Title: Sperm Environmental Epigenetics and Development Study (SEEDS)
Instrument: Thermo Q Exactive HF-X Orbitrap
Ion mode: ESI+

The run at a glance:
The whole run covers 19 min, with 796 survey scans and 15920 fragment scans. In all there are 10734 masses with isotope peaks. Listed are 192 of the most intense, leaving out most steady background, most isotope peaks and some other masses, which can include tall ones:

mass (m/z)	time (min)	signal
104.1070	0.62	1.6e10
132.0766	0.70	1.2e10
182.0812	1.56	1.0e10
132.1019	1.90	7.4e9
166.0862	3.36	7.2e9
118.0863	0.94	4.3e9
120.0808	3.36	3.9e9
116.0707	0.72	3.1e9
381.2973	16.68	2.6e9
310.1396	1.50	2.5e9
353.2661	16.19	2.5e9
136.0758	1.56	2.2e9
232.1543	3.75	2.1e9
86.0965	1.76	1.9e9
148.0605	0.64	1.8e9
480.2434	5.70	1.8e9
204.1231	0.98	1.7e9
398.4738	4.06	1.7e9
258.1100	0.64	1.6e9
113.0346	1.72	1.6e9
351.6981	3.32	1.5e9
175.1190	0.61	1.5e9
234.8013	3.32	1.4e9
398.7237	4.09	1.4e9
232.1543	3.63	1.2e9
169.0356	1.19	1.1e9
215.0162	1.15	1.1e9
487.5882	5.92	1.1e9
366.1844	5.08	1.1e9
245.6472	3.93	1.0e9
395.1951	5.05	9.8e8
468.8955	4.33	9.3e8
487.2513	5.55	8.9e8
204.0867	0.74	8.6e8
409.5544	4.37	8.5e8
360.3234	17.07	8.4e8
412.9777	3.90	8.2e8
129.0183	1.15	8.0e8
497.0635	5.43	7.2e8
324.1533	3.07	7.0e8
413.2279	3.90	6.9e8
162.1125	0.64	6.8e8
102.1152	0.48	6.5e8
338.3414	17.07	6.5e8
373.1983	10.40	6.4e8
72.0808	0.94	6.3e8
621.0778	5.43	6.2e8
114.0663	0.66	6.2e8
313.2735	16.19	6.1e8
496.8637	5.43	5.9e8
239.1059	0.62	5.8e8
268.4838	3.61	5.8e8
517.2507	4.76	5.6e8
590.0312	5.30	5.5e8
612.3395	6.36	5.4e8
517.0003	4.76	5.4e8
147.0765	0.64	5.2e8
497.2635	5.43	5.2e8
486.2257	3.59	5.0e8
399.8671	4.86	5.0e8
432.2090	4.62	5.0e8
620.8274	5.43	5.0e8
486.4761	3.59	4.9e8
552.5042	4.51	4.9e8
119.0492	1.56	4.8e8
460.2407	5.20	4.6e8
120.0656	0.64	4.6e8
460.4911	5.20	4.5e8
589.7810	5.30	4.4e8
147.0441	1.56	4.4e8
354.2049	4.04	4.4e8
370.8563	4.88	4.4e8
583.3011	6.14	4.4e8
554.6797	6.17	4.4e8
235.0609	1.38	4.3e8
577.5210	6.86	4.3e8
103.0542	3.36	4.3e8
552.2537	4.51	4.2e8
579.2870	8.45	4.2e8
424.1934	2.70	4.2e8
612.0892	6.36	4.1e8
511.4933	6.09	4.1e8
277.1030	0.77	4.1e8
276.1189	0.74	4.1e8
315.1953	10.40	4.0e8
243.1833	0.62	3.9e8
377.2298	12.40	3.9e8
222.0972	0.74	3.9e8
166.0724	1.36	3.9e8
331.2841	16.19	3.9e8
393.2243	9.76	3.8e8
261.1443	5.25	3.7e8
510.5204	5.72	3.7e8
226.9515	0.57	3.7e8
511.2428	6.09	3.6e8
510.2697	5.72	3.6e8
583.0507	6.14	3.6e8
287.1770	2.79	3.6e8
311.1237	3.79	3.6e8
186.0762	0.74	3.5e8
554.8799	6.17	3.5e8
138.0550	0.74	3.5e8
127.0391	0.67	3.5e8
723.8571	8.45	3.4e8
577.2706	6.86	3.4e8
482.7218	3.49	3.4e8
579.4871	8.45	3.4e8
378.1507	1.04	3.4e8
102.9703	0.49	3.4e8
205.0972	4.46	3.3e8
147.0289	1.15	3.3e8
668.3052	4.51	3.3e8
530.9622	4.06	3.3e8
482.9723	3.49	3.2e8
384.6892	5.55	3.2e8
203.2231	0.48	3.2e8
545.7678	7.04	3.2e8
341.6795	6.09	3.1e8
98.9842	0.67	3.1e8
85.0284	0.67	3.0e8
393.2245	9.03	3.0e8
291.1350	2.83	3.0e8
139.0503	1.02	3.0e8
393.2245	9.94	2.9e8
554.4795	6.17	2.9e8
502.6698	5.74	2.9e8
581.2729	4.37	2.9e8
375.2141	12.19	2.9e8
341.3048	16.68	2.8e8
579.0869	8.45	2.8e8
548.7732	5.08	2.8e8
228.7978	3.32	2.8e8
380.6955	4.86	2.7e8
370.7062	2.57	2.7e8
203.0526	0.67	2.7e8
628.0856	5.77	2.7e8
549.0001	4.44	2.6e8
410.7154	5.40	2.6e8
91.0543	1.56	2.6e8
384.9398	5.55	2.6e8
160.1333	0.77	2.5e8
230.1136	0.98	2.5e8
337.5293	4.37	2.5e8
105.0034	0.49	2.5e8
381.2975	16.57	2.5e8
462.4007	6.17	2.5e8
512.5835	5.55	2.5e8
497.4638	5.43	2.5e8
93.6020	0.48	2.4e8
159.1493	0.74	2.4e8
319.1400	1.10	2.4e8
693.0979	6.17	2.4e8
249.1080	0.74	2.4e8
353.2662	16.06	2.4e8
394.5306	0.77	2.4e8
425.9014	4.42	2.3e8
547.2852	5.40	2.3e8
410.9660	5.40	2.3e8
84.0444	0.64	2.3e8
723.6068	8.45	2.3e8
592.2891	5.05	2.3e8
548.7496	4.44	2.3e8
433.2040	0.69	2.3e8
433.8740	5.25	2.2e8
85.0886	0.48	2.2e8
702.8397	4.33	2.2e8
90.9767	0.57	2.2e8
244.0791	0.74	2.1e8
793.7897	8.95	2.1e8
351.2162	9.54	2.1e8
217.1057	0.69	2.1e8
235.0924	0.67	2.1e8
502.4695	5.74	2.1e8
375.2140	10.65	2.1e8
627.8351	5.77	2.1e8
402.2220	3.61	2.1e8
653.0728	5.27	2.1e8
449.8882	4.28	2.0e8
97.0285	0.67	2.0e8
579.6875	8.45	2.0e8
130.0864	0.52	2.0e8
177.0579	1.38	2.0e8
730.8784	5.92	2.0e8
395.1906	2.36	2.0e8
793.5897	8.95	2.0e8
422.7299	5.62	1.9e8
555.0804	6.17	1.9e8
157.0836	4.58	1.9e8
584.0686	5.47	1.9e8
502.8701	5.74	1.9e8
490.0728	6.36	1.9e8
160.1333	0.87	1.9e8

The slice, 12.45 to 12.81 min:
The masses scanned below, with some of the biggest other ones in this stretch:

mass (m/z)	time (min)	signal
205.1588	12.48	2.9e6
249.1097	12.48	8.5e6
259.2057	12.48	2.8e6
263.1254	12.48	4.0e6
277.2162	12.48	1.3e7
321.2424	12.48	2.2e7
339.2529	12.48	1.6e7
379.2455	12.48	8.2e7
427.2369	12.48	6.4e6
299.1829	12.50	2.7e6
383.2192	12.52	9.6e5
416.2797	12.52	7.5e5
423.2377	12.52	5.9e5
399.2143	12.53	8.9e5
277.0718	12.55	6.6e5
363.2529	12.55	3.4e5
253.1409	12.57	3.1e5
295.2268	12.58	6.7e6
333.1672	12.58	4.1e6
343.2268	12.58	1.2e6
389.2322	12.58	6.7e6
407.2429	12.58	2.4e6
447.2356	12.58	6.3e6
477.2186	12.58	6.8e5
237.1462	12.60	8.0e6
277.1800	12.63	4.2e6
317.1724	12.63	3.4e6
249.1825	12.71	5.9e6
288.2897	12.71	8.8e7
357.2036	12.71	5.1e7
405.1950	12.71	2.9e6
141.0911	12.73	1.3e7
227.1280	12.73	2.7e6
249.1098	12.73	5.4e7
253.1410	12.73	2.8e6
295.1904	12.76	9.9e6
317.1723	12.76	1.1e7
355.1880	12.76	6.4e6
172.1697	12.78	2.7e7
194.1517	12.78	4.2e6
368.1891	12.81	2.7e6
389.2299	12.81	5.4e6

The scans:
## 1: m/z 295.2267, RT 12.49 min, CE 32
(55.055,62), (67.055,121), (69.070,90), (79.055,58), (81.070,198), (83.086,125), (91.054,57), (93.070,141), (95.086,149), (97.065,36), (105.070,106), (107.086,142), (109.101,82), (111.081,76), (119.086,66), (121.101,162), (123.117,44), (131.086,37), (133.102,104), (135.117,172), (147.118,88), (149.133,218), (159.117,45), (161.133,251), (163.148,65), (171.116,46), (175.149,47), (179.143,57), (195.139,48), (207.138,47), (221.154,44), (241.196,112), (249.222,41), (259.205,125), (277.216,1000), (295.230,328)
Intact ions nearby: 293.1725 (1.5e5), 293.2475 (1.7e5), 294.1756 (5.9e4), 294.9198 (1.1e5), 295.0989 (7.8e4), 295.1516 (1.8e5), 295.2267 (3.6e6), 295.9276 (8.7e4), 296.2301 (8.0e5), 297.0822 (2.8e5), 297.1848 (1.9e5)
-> Composition C18H31O3+; not identified further. Estimated probability 1.00.
Annotated peaks:
55.055 C4H7+
67.055 C5H7+
69.070 C5H9+
79.055 C6H7+
81.070 C6H9+
83.086 C6H11+
91.054 C7H7+
93.070 C7H9+
95.086 C7H11+
105.070 C8H9+
107.086 C8H11+
109.101 C8H13+
111.081 C7H11O+
119.086 C9H11+
121.101 C9H13+
123.117 C9H15+
133.102 C10H13+
135.117 C10H15+
147.118 C11H15+
149.133 C11H17+
159.117 C12H15+
161.133 C12H17+
163.148 C12H19+
175.149 C13H19+
179.143 C12H19O+
207.138 C13H19O2+
221.154 C14H21O2+
241.196 C18H25+
249.222 C17H29O+
277.216 C18H29O2+
295.230 C18H31O3+ precursor

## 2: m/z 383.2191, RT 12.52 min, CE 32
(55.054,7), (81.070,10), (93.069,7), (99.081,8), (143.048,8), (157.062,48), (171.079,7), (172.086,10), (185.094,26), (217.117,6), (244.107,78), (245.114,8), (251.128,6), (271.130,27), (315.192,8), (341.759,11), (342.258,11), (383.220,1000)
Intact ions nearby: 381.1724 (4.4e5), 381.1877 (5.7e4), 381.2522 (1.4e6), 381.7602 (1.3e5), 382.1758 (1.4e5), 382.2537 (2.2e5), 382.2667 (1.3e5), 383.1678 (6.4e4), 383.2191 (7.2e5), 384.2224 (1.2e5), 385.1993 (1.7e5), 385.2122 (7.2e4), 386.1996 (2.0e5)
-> C22H32NaO4+; most likely C22H32O4 as [M+Na]+. No structure assigned. Estimated probability 0.92.
Annotated peaks:
55.054 C4H7+
81.070 C6H9+
93.069 C7H9+
99.081 C6H11O+
143.048 C10H7O+
157.062 C9H10NaO+
171.079 C10H12NaO+
172.086 C10H13NaO+•
185.094 C11H14NaO+
244.107 C13H17NaO3+•
251.128 C14H19O4+
271.130 C15H20NaO3+
383.220 C22H32NaO4+ precursor
Structure candidates for C22H32O4 [M+Na]+, most likely first:
Iloprost, CC#CCC(C)C(O)C=CC1C(O)CC2CC(=CCCCC(=O)O)CC21 0.27
CCC=CCC(O)CC=C1C(=O)C=CC1(C)CC=CCCCC(=O)OC 0.08
CC#CCCC(C)(O)C=CC1C(C)CC(=O)C1CC=CCCCC(=O)O 0.06
CC#CCC(C)C(O)C=CC1C(C)CC(=O)C1CC=CCCCC(=O)O 0.04
none of these 0.55

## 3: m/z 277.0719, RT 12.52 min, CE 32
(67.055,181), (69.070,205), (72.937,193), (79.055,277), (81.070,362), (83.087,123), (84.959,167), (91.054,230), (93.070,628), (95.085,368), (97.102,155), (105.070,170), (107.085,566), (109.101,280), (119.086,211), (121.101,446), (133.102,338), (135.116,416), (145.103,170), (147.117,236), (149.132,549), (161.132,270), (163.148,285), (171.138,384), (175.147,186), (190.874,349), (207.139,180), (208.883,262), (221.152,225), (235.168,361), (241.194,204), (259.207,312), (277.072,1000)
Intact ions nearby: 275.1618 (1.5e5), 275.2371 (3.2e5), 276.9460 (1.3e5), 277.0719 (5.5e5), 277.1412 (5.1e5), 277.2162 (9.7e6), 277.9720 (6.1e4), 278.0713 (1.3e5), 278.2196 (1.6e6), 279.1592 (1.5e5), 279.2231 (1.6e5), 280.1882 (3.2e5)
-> Likely inorganic or metal-containing ion. A better scan would help confirm this. Estimated probability 0.78. The spectrum may be mixed.

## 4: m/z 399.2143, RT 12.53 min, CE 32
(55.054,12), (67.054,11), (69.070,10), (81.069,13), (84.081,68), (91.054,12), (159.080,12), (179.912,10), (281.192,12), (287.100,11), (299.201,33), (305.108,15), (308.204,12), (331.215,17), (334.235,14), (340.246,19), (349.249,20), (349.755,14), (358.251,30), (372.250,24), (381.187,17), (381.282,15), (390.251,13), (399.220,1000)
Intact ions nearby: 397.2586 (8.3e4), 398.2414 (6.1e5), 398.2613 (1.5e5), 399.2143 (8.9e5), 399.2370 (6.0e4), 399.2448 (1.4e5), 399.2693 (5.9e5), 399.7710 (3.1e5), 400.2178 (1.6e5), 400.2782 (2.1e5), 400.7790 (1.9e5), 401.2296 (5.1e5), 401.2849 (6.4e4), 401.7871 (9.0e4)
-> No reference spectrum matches. Formula: undetermined. Small ions: 91.054 C7H7+, 84.081 C5H10N+, 81.069 C6H9+, 69.070 C5H9+, 67.054 C5H7+, 55.054 C4H7+. The spectrum may be mixed.

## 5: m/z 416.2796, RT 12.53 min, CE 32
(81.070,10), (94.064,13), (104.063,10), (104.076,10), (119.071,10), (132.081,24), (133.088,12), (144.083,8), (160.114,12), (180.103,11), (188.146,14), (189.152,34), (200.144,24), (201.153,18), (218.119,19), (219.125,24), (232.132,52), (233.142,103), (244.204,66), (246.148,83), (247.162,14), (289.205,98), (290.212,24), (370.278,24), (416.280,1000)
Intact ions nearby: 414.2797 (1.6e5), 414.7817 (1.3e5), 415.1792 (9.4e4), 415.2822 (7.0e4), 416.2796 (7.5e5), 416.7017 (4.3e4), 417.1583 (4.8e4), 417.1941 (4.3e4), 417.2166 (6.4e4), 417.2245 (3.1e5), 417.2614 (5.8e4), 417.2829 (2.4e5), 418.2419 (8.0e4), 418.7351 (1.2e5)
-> Composition C25H38NO4+; not identified further. Estimated probability 0.98.
Annotated peaks:
81.070 C6H9+
94.064 C6H8N+
132.081 C9H10N+
189.152 C13H19N+•
200.144 C14H18N+
219.125 C13H17NO2+•
232.132 C14H18NO2+
246.148 C15H20NO2+
290.212 C18H28NO2+
416.280 C25H38NO4+ precursor

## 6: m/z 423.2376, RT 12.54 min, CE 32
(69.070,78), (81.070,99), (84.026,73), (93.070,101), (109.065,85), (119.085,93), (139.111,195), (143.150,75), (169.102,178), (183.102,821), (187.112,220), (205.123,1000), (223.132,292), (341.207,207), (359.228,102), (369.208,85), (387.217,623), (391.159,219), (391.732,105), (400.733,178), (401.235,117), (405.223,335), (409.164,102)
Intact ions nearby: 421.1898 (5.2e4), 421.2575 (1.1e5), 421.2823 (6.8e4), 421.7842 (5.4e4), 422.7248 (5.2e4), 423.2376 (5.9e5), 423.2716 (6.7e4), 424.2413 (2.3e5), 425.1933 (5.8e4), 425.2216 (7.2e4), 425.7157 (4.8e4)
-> Ion formula probably C23H35O7+. Estimated probability 0.51.
Annotated peaks:
69.070 C5H9+
81.070 C6H9+
93.070 C7H9+
109.065 C7H9O+
119.085 C9H11+
169.102 C13H13+
183.102 C10H15O3+
187.112 C13H15O+
205.123 C13H17O2+
387.217 C23H31O5+

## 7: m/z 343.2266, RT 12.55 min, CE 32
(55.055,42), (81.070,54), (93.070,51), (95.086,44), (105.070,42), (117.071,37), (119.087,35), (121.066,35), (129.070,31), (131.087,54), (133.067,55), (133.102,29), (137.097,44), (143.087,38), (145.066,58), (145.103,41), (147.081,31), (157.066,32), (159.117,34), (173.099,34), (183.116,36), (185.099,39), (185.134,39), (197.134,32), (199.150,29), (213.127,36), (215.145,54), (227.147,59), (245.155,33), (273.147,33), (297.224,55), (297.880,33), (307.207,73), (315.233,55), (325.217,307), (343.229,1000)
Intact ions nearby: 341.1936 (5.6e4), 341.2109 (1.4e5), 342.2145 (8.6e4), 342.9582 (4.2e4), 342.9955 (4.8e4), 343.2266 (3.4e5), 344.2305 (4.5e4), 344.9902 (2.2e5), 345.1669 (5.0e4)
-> Composition C22H31O3+; not identified further. Estimated probability 0.99.
Annotated peaks:
55.055 C4H7+
81.070 C6H9+
93.070 C7H9+
95.086 C7H11+
105.070 C8H9+
117.071 C9H9+
119.087 C9H11+
121.066 C8H9O+
129.070 C10H9+
133.102 C10H13+
137.097 C9H13O+
145.066 C10H9O+
147.081 C10H11O+
157.066 C11H9O+
159.117 C12H15+
213.127 C15H17O+
315.233 C21H31O2+
325.217 C22H29O2+
343.229 C22H31O3+ precursor
Structure candidates, most likely first:
Iloprost, CC#CCC(C)C(O)C=CC1C(O)CC2CC(=CCCCC(=O)O)CC21 as [M+H-H2O]+ 0.10
CC12CCC3C(CC(O)C45CC4CCC35C)C1CCC21C=CC(=O)O1 as [M+H]+ 0.05
CC12CCC(O)CC1=CCC1C2CCC2(C)C1CCC21C=CC(=O)O1 as [M+H]+ 0.05
none of these 0.80

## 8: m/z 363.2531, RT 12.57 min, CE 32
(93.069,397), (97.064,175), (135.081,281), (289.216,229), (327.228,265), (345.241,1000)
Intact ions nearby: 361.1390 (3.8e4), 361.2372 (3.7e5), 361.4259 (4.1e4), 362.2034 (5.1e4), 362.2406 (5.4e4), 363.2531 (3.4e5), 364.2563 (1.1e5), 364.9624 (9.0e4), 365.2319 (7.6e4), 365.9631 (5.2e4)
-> Composition C22H35O4+; not identified further.

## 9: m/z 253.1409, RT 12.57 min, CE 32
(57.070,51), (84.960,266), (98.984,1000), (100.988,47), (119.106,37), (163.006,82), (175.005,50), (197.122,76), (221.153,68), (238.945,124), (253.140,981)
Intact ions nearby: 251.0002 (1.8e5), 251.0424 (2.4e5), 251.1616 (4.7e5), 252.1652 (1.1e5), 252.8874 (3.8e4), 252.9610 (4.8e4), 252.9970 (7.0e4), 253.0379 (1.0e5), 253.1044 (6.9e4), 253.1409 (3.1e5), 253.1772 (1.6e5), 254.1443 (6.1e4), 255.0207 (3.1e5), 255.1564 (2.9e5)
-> Ion formula probably C12H22NaO4+. This spectrum alone may not be enough to confirm it. Estimated probability 0.59. The spectrum may be mixed.
Annotated peaks:
57.070 C4H9+
253.140 C12H22NaO4+ precursor

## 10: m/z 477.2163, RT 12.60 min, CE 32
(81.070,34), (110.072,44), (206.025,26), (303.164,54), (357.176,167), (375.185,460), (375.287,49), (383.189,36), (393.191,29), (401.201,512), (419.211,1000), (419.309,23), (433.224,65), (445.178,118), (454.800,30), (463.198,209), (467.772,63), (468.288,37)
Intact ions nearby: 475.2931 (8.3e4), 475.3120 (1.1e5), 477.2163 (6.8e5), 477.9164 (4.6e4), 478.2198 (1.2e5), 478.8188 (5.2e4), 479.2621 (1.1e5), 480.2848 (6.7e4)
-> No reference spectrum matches. Candidate ion formulas, none certain: C17H34N4NaO10+ 0.19.

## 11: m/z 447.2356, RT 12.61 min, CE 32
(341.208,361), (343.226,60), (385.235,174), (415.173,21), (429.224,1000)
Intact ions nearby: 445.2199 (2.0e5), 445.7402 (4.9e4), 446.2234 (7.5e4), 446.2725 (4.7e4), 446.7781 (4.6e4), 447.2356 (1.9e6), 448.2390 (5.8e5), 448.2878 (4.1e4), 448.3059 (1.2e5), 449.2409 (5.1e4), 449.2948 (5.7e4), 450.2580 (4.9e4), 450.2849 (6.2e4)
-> C23H36NaO7+; most likely C23H36O7 as [M+Na]+. No structure assigned. Estimated probability 0.94.
Annotated peaks:
341.208 C20H30NaO3+
343.226 C22H31O3+
385.235 C22H34NaO4+
429.224 C23H34NaO6+

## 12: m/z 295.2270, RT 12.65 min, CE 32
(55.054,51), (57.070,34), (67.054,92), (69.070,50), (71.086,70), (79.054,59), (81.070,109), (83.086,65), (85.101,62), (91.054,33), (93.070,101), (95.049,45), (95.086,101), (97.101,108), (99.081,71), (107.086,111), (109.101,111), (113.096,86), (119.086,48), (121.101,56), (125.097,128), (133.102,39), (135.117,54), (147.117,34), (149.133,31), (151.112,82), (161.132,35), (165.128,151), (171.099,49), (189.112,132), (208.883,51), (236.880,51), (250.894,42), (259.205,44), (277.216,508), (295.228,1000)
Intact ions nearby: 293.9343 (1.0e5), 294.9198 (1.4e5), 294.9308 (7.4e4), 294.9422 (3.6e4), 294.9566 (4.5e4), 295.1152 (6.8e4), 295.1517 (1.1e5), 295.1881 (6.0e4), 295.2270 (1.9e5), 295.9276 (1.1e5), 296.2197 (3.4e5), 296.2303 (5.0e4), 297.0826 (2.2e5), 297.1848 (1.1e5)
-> Composition C18H31O3+; not identified further. Estimated probability 1.00.
Annotated peaks:
55.054 C4H7+
57.070 C4H9+
67.054 C5H7+
69.070 C5H9+
71.086 C5H11+
79.054 C6H7+
81.070 C6H9+
83.086 C6H11+
85.101 C6H13+
91.054 C7H7+
93.070 C7H9+
95.049 C6H7O+
95.086 C7H11+
97.101 C7H13+
99.081 C6H11O+
107.086 C8H11+
109.101 C8H13+
113.096 C7H13O+
119.086 C9H11+
121.101 C9H13+
125.097 C8H13O+
133.102 C10H13+
135.117 C10H15+
147.117 C11H15+
149.133 C11H17+
151.112 C10H15O+
161.132 C12H17+
165.128 C11H17O+
259.205 C18H27O+
277.216 C18H29O2+
295.228 C18H31O3+ precursor

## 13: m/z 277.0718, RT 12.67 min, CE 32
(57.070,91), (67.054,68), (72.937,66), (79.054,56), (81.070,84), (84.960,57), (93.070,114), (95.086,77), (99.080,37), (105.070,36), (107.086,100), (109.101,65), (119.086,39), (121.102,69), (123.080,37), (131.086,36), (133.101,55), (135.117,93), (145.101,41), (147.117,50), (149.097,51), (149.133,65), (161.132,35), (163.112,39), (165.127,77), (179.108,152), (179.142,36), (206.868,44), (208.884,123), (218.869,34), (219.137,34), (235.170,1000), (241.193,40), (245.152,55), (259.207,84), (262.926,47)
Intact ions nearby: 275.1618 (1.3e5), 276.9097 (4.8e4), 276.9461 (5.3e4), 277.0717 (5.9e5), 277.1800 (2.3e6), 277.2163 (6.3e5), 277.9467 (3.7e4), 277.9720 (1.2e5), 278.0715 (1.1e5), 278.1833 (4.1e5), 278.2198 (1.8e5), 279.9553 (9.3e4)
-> Likely inorganic or metal-containing ion. A better scan would help confirm this. Estimated probability 0.78. The spectrum may be mixed.

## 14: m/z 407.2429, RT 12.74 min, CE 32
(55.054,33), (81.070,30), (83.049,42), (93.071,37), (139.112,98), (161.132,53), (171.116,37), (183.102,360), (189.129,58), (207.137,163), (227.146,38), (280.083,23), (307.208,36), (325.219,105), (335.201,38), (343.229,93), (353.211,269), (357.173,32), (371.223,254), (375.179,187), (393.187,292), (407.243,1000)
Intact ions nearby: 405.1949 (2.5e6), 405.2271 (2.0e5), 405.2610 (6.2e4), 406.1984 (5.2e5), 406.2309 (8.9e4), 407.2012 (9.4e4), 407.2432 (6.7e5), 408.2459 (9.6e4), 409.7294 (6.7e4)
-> C23H35O6+; most likely C23H34O6 as [M+H]+. No structure assigned. Estimated probability 0.84.
Annotated peaks:
55.054 C4H7+
81.070 C6H9+
83.049 C5H7O+
93.071 C7H9+
139.112 C9H15O+
161.132 C12H17+
171.116 C13H15+
183.102 C10H15O3+
207.137 C13H19O2+
335.201 C23H27O2+
353.211 C23H29O3+
371.223 C23H31O4+
407.243 C23H35O6+ precursor

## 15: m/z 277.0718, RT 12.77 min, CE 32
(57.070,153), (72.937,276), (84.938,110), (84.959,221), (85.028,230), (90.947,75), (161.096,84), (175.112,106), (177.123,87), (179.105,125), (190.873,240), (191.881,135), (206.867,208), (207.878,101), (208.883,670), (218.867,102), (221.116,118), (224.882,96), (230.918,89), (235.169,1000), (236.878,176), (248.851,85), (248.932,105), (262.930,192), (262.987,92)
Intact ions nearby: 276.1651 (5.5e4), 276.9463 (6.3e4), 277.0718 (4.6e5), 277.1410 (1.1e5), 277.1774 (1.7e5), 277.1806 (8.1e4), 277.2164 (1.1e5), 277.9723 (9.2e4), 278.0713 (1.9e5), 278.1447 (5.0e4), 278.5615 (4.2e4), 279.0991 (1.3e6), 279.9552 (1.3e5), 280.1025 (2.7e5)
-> Likely inorganic or metal-containing ion. Estimated probability 0.80. The spectrum may be mixed.

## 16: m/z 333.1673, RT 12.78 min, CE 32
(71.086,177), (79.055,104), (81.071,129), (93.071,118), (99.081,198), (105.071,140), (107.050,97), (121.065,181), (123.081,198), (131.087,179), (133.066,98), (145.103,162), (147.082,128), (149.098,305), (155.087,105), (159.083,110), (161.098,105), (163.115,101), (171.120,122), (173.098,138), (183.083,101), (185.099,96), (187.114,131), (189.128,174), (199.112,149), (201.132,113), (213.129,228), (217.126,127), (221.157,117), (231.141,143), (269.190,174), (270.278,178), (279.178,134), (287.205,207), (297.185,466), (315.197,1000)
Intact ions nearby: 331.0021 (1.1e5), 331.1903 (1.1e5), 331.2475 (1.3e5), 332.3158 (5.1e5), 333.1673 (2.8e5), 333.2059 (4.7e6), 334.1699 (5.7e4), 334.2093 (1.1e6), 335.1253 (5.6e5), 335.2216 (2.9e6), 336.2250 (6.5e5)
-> Ion formula probably C17H26NaO5+. Another ion of the same compound would help confirm this. The spectrum may be mixed.

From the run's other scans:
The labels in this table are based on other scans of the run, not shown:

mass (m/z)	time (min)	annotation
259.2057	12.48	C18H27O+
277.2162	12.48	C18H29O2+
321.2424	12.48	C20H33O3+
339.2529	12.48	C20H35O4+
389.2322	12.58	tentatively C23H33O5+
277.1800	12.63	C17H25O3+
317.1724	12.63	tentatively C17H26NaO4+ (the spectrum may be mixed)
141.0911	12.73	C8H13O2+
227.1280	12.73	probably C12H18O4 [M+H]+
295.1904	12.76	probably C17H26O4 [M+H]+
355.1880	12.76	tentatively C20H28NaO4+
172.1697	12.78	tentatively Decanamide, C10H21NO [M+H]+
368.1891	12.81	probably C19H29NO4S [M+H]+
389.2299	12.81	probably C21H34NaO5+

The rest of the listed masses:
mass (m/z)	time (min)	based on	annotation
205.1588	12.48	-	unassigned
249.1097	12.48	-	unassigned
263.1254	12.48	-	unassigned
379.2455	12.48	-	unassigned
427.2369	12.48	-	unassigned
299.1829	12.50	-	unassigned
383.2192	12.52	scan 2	probably C22H32O4 [M+Na]+
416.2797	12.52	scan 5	C25H38NO4+
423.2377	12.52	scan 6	tentatively C23H35O7+
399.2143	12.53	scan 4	unassigned
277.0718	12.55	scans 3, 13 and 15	probably an inorganic or metal-containing ion
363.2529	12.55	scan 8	probably C22H35O4+
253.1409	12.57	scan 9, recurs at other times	tentatively C12H22NaO4+ (the spectrum may be mixed) (perhaps background, or a peak's tail)
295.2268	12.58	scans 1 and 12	C18H31O3+
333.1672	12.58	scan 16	tentatively C17H26NaO5+ (the spectrum may be mixed)
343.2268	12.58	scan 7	C22H31O3+
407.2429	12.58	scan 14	probably C23H34O6 [M+H]+
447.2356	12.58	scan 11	probably C23H36O7 [M+Na]+
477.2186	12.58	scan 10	unassigned
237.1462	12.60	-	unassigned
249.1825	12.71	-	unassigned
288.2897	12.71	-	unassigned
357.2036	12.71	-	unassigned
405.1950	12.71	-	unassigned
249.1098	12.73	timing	probably [M+Na]+ of the molecule that gives 227.1280 (C12H18O4)
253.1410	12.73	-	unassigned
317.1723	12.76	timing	probably [M+Na]+ of the molecule that gives 295.1904 (C17H26O4)
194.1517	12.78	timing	probably [M+Na]+ of the molecule that gives 172.1697 (tentatively Decanamide)

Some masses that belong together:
- At 12.73 min, 2 masses probably come from one molecule, C12H18O4: 227.1280 [M+H]+ and 249.1098 [M+Na]+.
- At 12.76 min, 2 masses probably come from one molecule, C17H26O4: 295.1904 [M+H]+ and 317.1723 [M+Na]+.
- At 12.78 min, 2 masses probably come from one molecule, tentatively Decanamide (C10H21NO): 172.1697 [M+H]+ and 194.1517 [M+Na]+.